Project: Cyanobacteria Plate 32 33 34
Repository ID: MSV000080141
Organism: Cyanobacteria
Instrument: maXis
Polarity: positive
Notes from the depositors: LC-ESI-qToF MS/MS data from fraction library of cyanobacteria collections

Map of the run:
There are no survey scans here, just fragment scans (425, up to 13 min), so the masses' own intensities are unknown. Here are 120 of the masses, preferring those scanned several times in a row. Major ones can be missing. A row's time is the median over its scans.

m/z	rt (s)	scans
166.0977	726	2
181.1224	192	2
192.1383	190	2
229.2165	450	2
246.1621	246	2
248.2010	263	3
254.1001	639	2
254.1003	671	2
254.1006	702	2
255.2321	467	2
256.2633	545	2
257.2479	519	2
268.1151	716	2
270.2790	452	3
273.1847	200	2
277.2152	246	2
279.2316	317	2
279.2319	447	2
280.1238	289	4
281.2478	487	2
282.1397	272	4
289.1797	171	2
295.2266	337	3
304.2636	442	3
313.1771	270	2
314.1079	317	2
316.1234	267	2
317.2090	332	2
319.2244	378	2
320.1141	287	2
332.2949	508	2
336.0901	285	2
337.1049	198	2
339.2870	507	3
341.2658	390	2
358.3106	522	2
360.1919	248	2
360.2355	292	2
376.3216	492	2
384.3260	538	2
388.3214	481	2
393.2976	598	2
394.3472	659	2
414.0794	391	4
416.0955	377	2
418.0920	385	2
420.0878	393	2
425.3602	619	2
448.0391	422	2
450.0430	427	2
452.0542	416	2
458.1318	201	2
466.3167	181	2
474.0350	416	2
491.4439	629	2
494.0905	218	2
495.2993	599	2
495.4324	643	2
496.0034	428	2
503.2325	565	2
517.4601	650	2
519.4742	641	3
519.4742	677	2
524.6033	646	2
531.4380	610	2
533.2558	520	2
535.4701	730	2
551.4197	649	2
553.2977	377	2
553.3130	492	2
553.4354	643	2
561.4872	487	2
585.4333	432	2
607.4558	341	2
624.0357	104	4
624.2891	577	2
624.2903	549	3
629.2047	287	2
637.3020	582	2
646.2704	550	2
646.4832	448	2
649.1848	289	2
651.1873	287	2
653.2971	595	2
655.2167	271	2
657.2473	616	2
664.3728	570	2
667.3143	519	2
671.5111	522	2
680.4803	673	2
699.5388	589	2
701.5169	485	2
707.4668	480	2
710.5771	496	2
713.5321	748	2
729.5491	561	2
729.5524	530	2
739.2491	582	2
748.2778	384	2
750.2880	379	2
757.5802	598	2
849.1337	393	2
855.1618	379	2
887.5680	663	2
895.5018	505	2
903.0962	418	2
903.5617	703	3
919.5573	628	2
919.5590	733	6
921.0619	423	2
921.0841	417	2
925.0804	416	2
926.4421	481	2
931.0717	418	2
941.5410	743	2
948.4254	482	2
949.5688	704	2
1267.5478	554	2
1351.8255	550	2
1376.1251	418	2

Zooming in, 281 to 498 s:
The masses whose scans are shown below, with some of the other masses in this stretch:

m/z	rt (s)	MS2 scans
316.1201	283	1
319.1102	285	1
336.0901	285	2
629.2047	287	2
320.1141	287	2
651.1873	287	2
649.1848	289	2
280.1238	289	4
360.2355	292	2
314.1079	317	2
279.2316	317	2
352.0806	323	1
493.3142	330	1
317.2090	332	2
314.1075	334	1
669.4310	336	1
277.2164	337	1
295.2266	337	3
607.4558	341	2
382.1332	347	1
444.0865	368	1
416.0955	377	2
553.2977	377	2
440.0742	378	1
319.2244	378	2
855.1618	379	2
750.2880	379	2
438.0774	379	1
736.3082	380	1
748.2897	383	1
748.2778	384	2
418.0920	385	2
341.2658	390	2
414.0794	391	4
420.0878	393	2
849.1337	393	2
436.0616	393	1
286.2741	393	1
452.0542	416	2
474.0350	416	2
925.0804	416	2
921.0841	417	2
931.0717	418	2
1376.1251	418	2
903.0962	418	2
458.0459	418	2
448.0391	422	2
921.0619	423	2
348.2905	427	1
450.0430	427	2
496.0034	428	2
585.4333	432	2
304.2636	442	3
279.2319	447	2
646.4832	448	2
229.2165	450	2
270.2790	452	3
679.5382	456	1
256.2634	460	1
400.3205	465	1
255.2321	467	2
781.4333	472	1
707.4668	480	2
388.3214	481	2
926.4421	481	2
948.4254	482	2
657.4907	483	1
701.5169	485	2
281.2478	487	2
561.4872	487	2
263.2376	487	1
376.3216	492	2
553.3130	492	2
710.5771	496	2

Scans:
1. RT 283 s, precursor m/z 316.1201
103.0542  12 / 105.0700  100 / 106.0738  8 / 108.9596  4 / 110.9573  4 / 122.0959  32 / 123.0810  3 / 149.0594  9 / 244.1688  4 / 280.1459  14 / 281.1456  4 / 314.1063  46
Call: Formula candidates: C17H19ClN3O+, score 0.58. The first would be C17H18ClN3O as [M+H]+. Assuming C17H19ClN3O+: assigned product ions: 280.1459 C17H18N3O+, 122.0959 C8H12N+, 105.0700 C8H9+, 103.0542 C8H7+. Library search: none.

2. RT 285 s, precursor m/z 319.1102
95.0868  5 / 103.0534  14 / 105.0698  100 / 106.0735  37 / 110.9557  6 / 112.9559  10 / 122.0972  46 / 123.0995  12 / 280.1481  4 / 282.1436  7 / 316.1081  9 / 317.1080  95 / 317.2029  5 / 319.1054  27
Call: By mass alone: 122.0972 C8H12N+, 105.0698 C8H9+. Formula: undetermined. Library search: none.

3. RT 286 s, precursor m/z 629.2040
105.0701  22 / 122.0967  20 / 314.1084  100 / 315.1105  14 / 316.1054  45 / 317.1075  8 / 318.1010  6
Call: By mass alone: 122.0967 C8H12N+, 105.0701 C8H9+. Formula: undetermined. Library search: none.

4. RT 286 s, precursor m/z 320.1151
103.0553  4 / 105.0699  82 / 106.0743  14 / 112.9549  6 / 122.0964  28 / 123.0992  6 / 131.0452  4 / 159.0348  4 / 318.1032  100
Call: By mass alone: 122.0964 C8H12N+, 105.0699 C8H9+. Formula: undetermined. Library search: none.

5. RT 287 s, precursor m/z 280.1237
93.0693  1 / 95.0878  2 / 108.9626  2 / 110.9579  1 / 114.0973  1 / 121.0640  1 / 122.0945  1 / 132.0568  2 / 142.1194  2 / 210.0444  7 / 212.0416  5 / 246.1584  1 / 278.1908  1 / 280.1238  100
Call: Formula: undetermined. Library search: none.

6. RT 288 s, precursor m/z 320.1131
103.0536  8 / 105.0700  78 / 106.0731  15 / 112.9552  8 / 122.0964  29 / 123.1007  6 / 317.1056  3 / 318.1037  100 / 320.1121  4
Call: By mass alone: 122.0964 C8H12N+, 105.0700 C8H9+, 103.0536 C8H7+. Formula: undetermined. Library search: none.

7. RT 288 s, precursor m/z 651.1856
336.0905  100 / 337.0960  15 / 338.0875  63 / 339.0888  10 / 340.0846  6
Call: Formula candidates: C23H36N2NaO18+, score 0.10. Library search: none.

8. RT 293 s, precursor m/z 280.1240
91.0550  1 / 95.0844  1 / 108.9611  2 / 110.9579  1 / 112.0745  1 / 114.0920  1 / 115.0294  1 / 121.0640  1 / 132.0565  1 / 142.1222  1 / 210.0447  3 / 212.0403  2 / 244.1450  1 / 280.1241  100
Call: Formula: undetermined. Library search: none.

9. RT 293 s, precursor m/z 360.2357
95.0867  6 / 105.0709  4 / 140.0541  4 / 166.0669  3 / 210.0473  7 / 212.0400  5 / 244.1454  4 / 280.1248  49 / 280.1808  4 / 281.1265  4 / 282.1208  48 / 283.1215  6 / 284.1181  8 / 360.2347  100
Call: Ion formula probably C22H34NOS+. A better scan would help confirm this.

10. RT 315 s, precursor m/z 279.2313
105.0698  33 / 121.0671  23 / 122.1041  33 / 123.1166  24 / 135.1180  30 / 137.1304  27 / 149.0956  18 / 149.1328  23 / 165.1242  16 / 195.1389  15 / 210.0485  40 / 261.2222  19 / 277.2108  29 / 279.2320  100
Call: Ion formula C18H31O2+; adduct and structure open. A better scan would help confirm this.

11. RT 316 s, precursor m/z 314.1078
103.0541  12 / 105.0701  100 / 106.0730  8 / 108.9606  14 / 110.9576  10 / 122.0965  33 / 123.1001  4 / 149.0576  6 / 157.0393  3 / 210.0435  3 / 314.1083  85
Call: [M+H]+ of C16H21Cl2NO; a weak lead is Caracolamide A, O=C(CCCCCC=C(Cl)Cl)NCCc1ccccc1 or something close to it.
Peak formulas, by exact mass:
103.0541 = C8H7+
105.0701 = C8H9+
108.9606 = C3H3Cl2+
122.0965 = C8H12N+
314.1083 = C16H22Cl2NO+ (precursor)
Candidates for C16H21Cl2NO [M+H]+, with the chance of each:
Caracolamide A, O=C(CCCCCC=C(Cl)Cl)NCCc1ccccc1 (0.38)
not listed (0.62)

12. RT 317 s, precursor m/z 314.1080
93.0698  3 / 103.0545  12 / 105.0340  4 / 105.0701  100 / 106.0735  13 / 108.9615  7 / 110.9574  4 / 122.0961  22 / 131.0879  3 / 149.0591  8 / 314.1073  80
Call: [M+H]+ of C16H21Cl2NO; a weak lead is Caracolamide A, O=C(CCCCCC=C(Cl)Cl)NCCc1ccccc1 or something close to it.
Peak formulas, by exact mass:
103.0545 = C8H7+
105.0701 = C8H9+
108.9615 = C3H3Cl2+
122.0961 = C8H12N+
314.1073 = C16H22Cl2NO+ (precursor)
Candidates for C16H21Cl2NO [M+H]+, with the chance of each:
Caracolamide A, O=C(CCCCCC=C(Cl)Cl)NCCc1ccccc1 (0.38)
not listed (0.62)

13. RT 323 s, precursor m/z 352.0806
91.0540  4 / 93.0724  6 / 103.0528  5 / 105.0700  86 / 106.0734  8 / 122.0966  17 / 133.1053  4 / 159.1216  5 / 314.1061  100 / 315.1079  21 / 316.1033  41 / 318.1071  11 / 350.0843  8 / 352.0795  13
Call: Neutral losses: HCl to 316.1033. By mass alone: 122.0966 C8H12N+, 105.0700 C8H9+. Formula: undetermined. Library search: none.

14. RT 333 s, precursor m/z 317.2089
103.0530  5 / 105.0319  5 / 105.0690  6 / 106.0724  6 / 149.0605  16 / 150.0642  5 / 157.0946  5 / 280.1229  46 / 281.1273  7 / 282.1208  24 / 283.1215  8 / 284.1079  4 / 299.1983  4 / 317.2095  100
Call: Ion formula probably C20H29O3+. A better scan would help confirm this.

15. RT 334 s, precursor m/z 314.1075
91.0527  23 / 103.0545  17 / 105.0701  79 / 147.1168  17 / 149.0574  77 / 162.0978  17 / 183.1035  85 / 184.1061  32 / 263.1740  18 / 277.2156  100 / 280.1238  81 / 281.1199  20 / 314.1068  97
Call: By mass alone: 147.1168 C11H15+, 105.0701 C8H9+, 103.0545 C8H7+. Formula: undetermined. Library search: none.

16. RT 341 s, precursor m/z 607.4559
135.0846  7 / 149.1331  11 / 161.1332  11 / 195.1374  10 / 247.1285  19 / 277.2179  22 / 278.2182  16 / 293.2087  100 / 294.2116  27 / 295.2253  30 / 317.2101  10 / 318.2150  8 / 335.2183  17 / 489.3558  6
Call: By mass alone: 161.1332 C12H17+, 149.1331 C11H17+. Formula: undetermined. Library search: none.

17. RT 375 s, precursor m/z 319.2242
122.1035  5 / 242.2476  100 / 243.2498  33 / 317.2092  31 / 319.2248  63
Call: Ion formula C18H32NaO3+; adduct and structure open. A better scan would help confirm this. Much of the strong signal is not assigned to this ion.

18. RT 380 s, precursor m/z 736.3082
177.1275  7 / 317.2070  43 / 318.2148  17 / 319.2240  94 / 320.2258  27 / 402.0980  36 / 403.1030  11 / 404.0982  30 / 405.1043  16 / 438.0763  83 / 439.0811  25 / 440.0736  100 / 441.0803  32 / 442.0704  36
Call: Formula candidates: C39H50N3O7S2+, score 0.20. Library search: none.

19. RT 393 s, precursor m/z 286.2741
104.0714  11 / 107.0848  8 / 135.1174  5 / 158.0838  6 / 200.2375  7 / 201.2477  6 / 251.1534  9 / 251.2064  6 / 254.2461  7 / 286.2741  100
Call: Ion formula C17H36NO2+; adduct and structure open.
Peak formulas, by exact mass:
104.0714 = C4H10NO2+
107.0848 = C8H11+
135.1174 = C10H15+
200.2375 = C13H30N+
254.2461 = C16H32NO+
286.2741 = C17H36NO2+ (precursor)

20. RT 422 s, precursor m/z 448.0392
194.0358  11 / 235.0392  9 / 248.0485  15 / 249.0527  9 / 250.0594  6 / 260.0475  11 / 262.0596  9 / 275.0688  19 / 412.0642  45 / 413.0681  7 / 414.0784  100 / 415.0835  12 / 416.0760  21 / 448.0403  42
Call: Likely metal adduct ion.

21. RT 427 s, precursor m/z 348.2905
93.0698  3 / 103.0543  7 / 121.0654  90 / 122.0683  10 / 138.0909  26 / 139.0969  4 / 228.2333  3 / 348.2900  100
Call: [M+H]+ of C22H37NO2; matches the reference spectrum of C(CCCCCCC)CCCCCC(=O)NCCc1ccc(O)cc1. Chain isomers are possible.
Peak formulas, by exact mass:
93.0698 = C7H9+
103.0543 = C8H7+
121.0654 = C8H9O+
138.0909 = C8H12NO+
228.2333 = C14H30NO+
348.2900 = C22H38NO2+ (precursor)

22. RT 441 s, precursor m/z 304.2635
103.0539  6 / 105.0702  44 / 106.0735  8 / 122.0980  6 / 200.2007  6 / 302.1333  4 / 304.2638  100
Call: [M+H]+ of C20H33NO; probably Phenylethylamide 303.3, CCCCCCCCCCCC(=O)NCCc1ccccc1 or a near isomer.
Peak formulas, by exact mass:
103.0539 = C8H7+
105.0702 = C8H9+
200.2007 = C12H26NO+
304.2638 = C20H34NO+ (precursor)

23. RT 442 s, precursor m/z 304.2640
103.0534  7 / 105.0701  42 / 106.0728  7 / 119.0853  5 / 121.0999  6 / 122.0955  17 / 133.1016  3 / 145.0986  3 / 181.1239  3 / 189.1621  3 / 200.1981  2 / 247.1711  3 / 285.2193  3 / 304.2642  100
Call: Ion formula C20H34NO+; adduct and structure open. A better scan would help confirm this.
Peak formulas, by exact mass:
103.0534 = C8H7+
105.0701 = C8H9+
119.0853 = C9H11+
122.0955 = C8H12N+
133.1016 = C10H13+
304.2642 = C20H34NO+ (precursor)
Candidates for C20H33NO [M+H]+, with the chance of each:
COC1CCC2(C)C(=CCC3C2CCC2(C)C(N)CCC32)C1 (0.08)
CNC1CCC2C3CCC4CC(O)C=CC4(C)C3CCC12C (0.08)
CC12CCC(N)CC1=CCC1C2CCC2(C)C1CCC2(C)O (0.04)
not listed (0.80)

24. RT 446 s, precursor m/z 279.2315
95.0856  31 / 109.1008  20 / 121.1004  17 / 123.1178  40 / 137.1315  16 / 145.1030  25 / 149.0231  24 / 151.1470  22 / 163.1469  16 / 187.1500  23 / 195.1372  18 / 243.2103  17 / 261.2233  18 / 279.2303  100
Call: Probably FA 18:3, C18H30O2, as [M+H]+.
Peak formulas, by exact mass:
95.0856 = C7H11+
109.1008 = C8H13+
121.1004 = C9H13+
123.1178 = C9H15+
137.1315 = C10H17+
151.1470 = C11H19+
195.1372 = C12H19O2+
243.2103 = C18H27+
279.2303 = C18H31O2+ (precursor)

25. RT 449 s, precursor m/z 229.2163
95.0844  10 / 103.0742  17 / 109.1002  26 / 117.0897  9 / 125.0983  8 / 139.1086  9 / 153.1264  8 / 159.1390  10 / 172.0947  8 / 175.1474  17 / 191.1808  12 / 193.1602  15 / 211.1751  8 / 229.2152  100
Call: Ion formula C14H29O2+; adduct and structure open. A better scan would help confirm this.

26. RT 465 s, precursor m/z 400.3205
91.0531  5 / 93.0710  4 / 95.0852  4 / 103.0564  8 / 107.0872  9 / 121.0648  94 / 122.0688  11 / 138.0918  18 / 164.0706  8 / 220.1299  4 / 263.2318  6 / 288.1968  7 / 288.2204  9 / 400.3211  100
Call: Likely formula C26H41NO2 ([M+H]+, ion C26H42NO2+).
Peak formulas, by exact mass:
91.0531 = C7H7+
93.0710 = C7H9+
95.0852 = C7H11+
121.0648 = C8H9O+
138.0918 = C8H12NO+
164.0706 = C9H10NO2+
288.1968 = C18H26NO2+
400.3211 = C26H42NO2+ (precursor)

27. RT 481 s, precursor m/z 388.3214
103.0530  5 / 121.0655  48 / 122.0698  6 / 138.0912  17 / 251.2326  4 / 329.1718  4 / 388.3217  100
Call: Likely formula C25H41NO2 ([M+H]+, ion C25H42NO2+).
Peak formulas, by exact mass:
121.0655 = C8H9O+
138.0912 = C8H12NO+
388.3217 = C25H42NO2+ (precursor)

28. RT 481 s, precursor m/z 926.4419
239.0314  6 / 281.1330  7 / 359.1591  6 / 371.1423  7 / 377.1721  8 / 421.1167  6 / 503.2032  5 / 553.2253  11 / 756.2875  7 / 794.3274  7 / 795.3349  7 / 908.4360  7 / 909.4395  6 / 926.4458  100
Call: [M+H]+ of C44H71N5O10S3, probably Hoiamide A, CCCC(C)C(O)C(C)C1OC(=O)C(C(C)O)NC(=O)C(C(C)C)OC(=O)C(C)C(O)C(C(C)CC)NC(=O)C2(C)CSC(=N2)C2(C)CSC(=N2)c2csc(n2)CC(OC)C1C. Class: Peptidomimetics.
Peak formulas, by exact mass:
756.2875 = C36H54NO10S3+
795.3349 = C39H59N2O9S3+
908.4360 = C44H70N5O9S3+
909.4395 = C44H71N5O9S3+•
926.4458 = C44H72N5O10S3+ (precursor)
Candidates for C44H71N5O10S3 [M+H]+, with the chance of each:
Hoiamide A, CCCC(C)C(O)C(C)C1OC(=O)C(C(C)O)NC(=O)C(C(C)C)OC(=O)C(C)C(O)C(C(C)CC)NC(=O)C2(C)CSC(=N2)C2(C)CSC(=N2)c2csc(n2)CC(OC)C1C (0.81)
not listed (0.19)

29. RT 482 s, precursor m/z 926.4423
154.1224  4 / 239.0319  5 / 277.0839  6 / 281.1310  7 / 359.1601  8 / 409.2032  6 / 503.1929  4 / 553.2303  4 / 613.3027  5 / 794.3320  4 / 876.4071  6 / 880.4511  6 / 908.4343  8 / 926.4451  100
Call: Best structure, with high confidence: Hoiamide A, CCCC(C)C(O)C(C)C1OC(=O)C(C(C)O)NC(=O)C(C(C)C)OC(=O)C(C)C(O)C(C(C)CC)NC(=O)C2(C)CSC(=N2)C2(C)CSC(=N2)c2csc(n2)CC(OC)C1C (C44H71N5O10S3, [M+H]+).
Peak formulas, by exact mass:
154.1224 = C9H16NO+
876.4071 = C43H66N5O8S3+
908.4343 = C44H70N5O9S3+
926.4451 = C44H72N5O10S3+ (precursor)
Candidates for C44H71N5O10S3 [M+H]+, with the chance of each:
Hoiamide A, CCCC(C)C(O)C(C)C1OC(=O)C(C(C)O)NC(=O)C(C(C)C)OC(=O)C(C)C(O)C(C(C)CC)NC(=O)C2(C)CSC(=N2)C2(C)CSC(=N2)c2csc(n2)CC(OC)C1C (0.91)
not listed (0.09)

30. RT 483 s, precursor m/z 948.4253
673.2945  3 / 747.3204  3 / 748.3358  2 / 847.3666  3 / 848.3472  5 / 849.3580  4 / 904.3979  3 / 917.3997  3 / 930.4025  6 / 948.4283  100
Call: Appears at about the same time as scan 28, and together they fit one molecule, C44H71N5O10S3, as [M+H]+ there and [M+Na]+ here. That would make the ion C44H71N5NaO10S3+.

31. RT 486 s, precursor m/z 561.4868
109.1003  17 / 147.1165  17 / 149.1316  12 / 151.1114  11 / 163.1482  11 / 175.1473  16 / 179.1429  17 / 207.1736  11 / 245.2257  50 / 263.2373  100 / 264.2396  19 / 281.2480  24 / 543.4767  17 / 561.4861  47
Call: Ion formula C36H65O4+; adduct and structure open.
Peak formulas, by exact mass:
109.1003 = C8H13+
147.1165 = C11H15+
149.1316 = C11H17+
151.1114 = C10H15O+
163.1482 = C12H19+
175.1473 = C13H19+
179.1429 = C12H19O+
207.1736 = C14H23O+
245.2257 = C18H29+
263.2373 = C18H31O+
281.2480 = C18H33O2+
543.4767 = C36H63O3+
561.4861 = C36H65O4+ (precursor)

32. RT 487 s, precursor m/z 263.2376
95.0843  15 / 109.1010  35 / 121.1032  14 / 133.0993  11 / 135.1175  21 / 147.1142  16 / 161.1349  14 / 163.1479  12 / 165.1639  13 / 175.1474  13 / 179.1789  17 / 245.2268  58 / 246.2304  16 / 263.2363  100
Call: Ion formula C18H31O+; adduct and structure open.
Peak formulas, by exact mass:
109.1010 = C8H13+
135.1175 = C10H15+
163.1479 = C12H19+
165.1639 = C12H21+
175.1474 = C13H19+
179.1789 = C13H23+
245.2268 = C18H29+
263.2363 = C18H31O+ (precursor)

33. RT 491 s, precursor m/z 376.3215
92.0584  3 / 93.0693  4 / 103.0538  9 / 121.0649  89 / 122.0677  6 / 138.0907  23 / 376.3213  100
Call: [M+H]+ of C24H41NO2; probably N-[2-(4-hydroxyphenyl)ethyl]hexadecanamide, CCCCCCCCCCCCCCCC(=O)NCCc1ccc(O)cc1 or a near isomer.
Peak formulas, by exact mass:
93.0693 = C7H9+
103.0538 = C8H7+
121.0649 = C8H9O+
138.0907 = C8H12NO+
376.3213 = C24H42NO2+ (precursor)
Candidates for C24H41NO2 [M+H]+, with the chance of each:
N-[2-(4-hydroxyphenyl)ethyl]hexadecanamide, CCCCCCCCCCCCCCCC(=O)NCCc1ccc(O)cc1 (0.48)
not listed (0.52)

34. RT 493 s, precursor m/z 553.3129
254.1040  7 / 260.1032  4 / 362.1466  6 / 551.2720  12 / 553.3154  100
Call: Ion formula C31H46NaO7+; adduct and structure open. This ion alone may not settle the call.

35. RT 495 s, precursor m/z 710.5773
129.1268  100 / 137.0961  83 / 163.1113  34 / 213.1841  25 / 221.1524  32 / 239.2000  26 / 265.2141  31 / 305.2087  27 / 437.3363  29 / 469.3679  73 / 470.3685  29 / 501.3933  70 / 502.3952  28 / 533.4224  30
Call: Formula: undetermined. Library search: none.

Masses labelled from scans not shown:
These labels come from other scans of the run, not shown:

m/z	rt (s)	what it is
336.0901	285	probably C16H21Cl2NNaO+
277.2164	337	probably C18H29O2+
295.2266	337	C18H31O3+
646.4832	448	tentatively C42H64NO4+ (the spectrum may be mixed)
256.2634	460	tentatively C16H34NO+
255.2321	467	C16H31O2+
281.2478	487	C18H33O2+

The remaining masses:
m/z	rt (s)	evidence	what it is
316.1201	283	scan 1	unknown
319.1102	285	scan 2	unknown
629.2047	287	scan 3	unknown
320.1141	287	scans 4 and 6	unknown
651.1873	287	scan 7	unknown
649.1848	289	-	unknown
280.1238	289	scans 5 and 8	unknown
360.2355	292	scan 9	tentatively C22H34NOS+
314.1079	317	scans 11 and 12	tentatively Caracolamide A or an isomer, C16H21Cl2NO [M+H]+
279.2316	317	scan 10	probably C18H31O2+
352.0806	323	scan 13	unknown
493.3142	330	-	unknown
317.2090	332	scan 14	tentatively C20H29O3+
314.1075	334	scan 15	unknown
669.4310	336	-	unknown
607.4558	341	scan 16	unknown
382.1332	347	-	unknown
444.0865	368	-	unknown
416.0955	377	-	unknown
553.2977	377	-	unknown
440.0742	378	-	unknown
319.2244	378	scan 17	probably C18H32NaO3+ (the spectrum may be mixed)
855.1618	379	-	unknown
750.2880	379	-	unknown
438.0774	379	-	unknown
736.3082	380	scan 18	unknown
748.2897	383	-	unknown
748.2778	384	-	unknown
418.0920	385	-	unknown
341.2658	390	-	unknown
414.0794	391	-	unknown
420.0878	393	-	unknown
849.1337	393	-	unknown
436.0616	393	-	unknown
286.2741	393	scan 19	C17H36NO2+
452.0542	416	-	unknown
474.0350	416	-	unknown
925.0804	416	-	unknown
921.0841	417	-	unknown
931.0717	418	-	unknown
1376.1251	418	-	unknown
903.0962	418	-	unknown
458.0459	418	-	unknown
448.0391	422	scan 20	probably a metal adduct ion
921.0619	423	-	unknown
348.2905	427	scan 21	putatively CCCCCCCCCCCCCC(=O)NCCc1ccc(O)cc1 or an isomer, C22H37NO2 [M+H]+
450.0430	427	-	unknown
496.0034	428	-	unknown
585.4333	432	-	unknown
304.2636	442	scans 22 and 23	likely Phenylethylamide 303.3 or an isomer, C20H33NO [M+H]+
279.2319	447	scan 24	likely FA 18:3, C18H30O2 [M+H]+
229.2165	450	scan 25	probably C14H29O2+
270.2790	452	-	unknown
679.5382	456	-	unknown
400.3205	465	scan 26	probably C26H41NO2 [M+H]+
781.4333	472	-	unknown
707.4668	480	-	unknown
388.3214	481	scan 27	probably C25H41NO2 [M+H]+
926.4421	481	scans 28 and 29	likely Hoiamide A, C44H71N5O10S3 [M+H]+
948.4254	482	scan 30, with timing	probably [M+Na]+ of the molecule that gives 926.4421 (likely Hoiamide A)
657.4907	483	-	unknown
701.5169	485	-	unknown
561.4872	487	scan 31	C36H65O4+
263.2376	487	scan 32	C18H31O+
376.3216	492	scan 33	likely N-[2-(4-hydroxyphenyl)ethyl]hexadecanamide or an isomer, C24H41NO2 [M+H]+
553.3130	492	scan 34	probably C31H46NaO7+
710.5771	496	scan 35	unknown

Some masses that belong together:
- At 481 s, 2 masses probably come from one molecule, likely Hoiamide A (C44H71N5O10S3): 926.4421 [M+H]+ and 948.4254 [M+Na]+.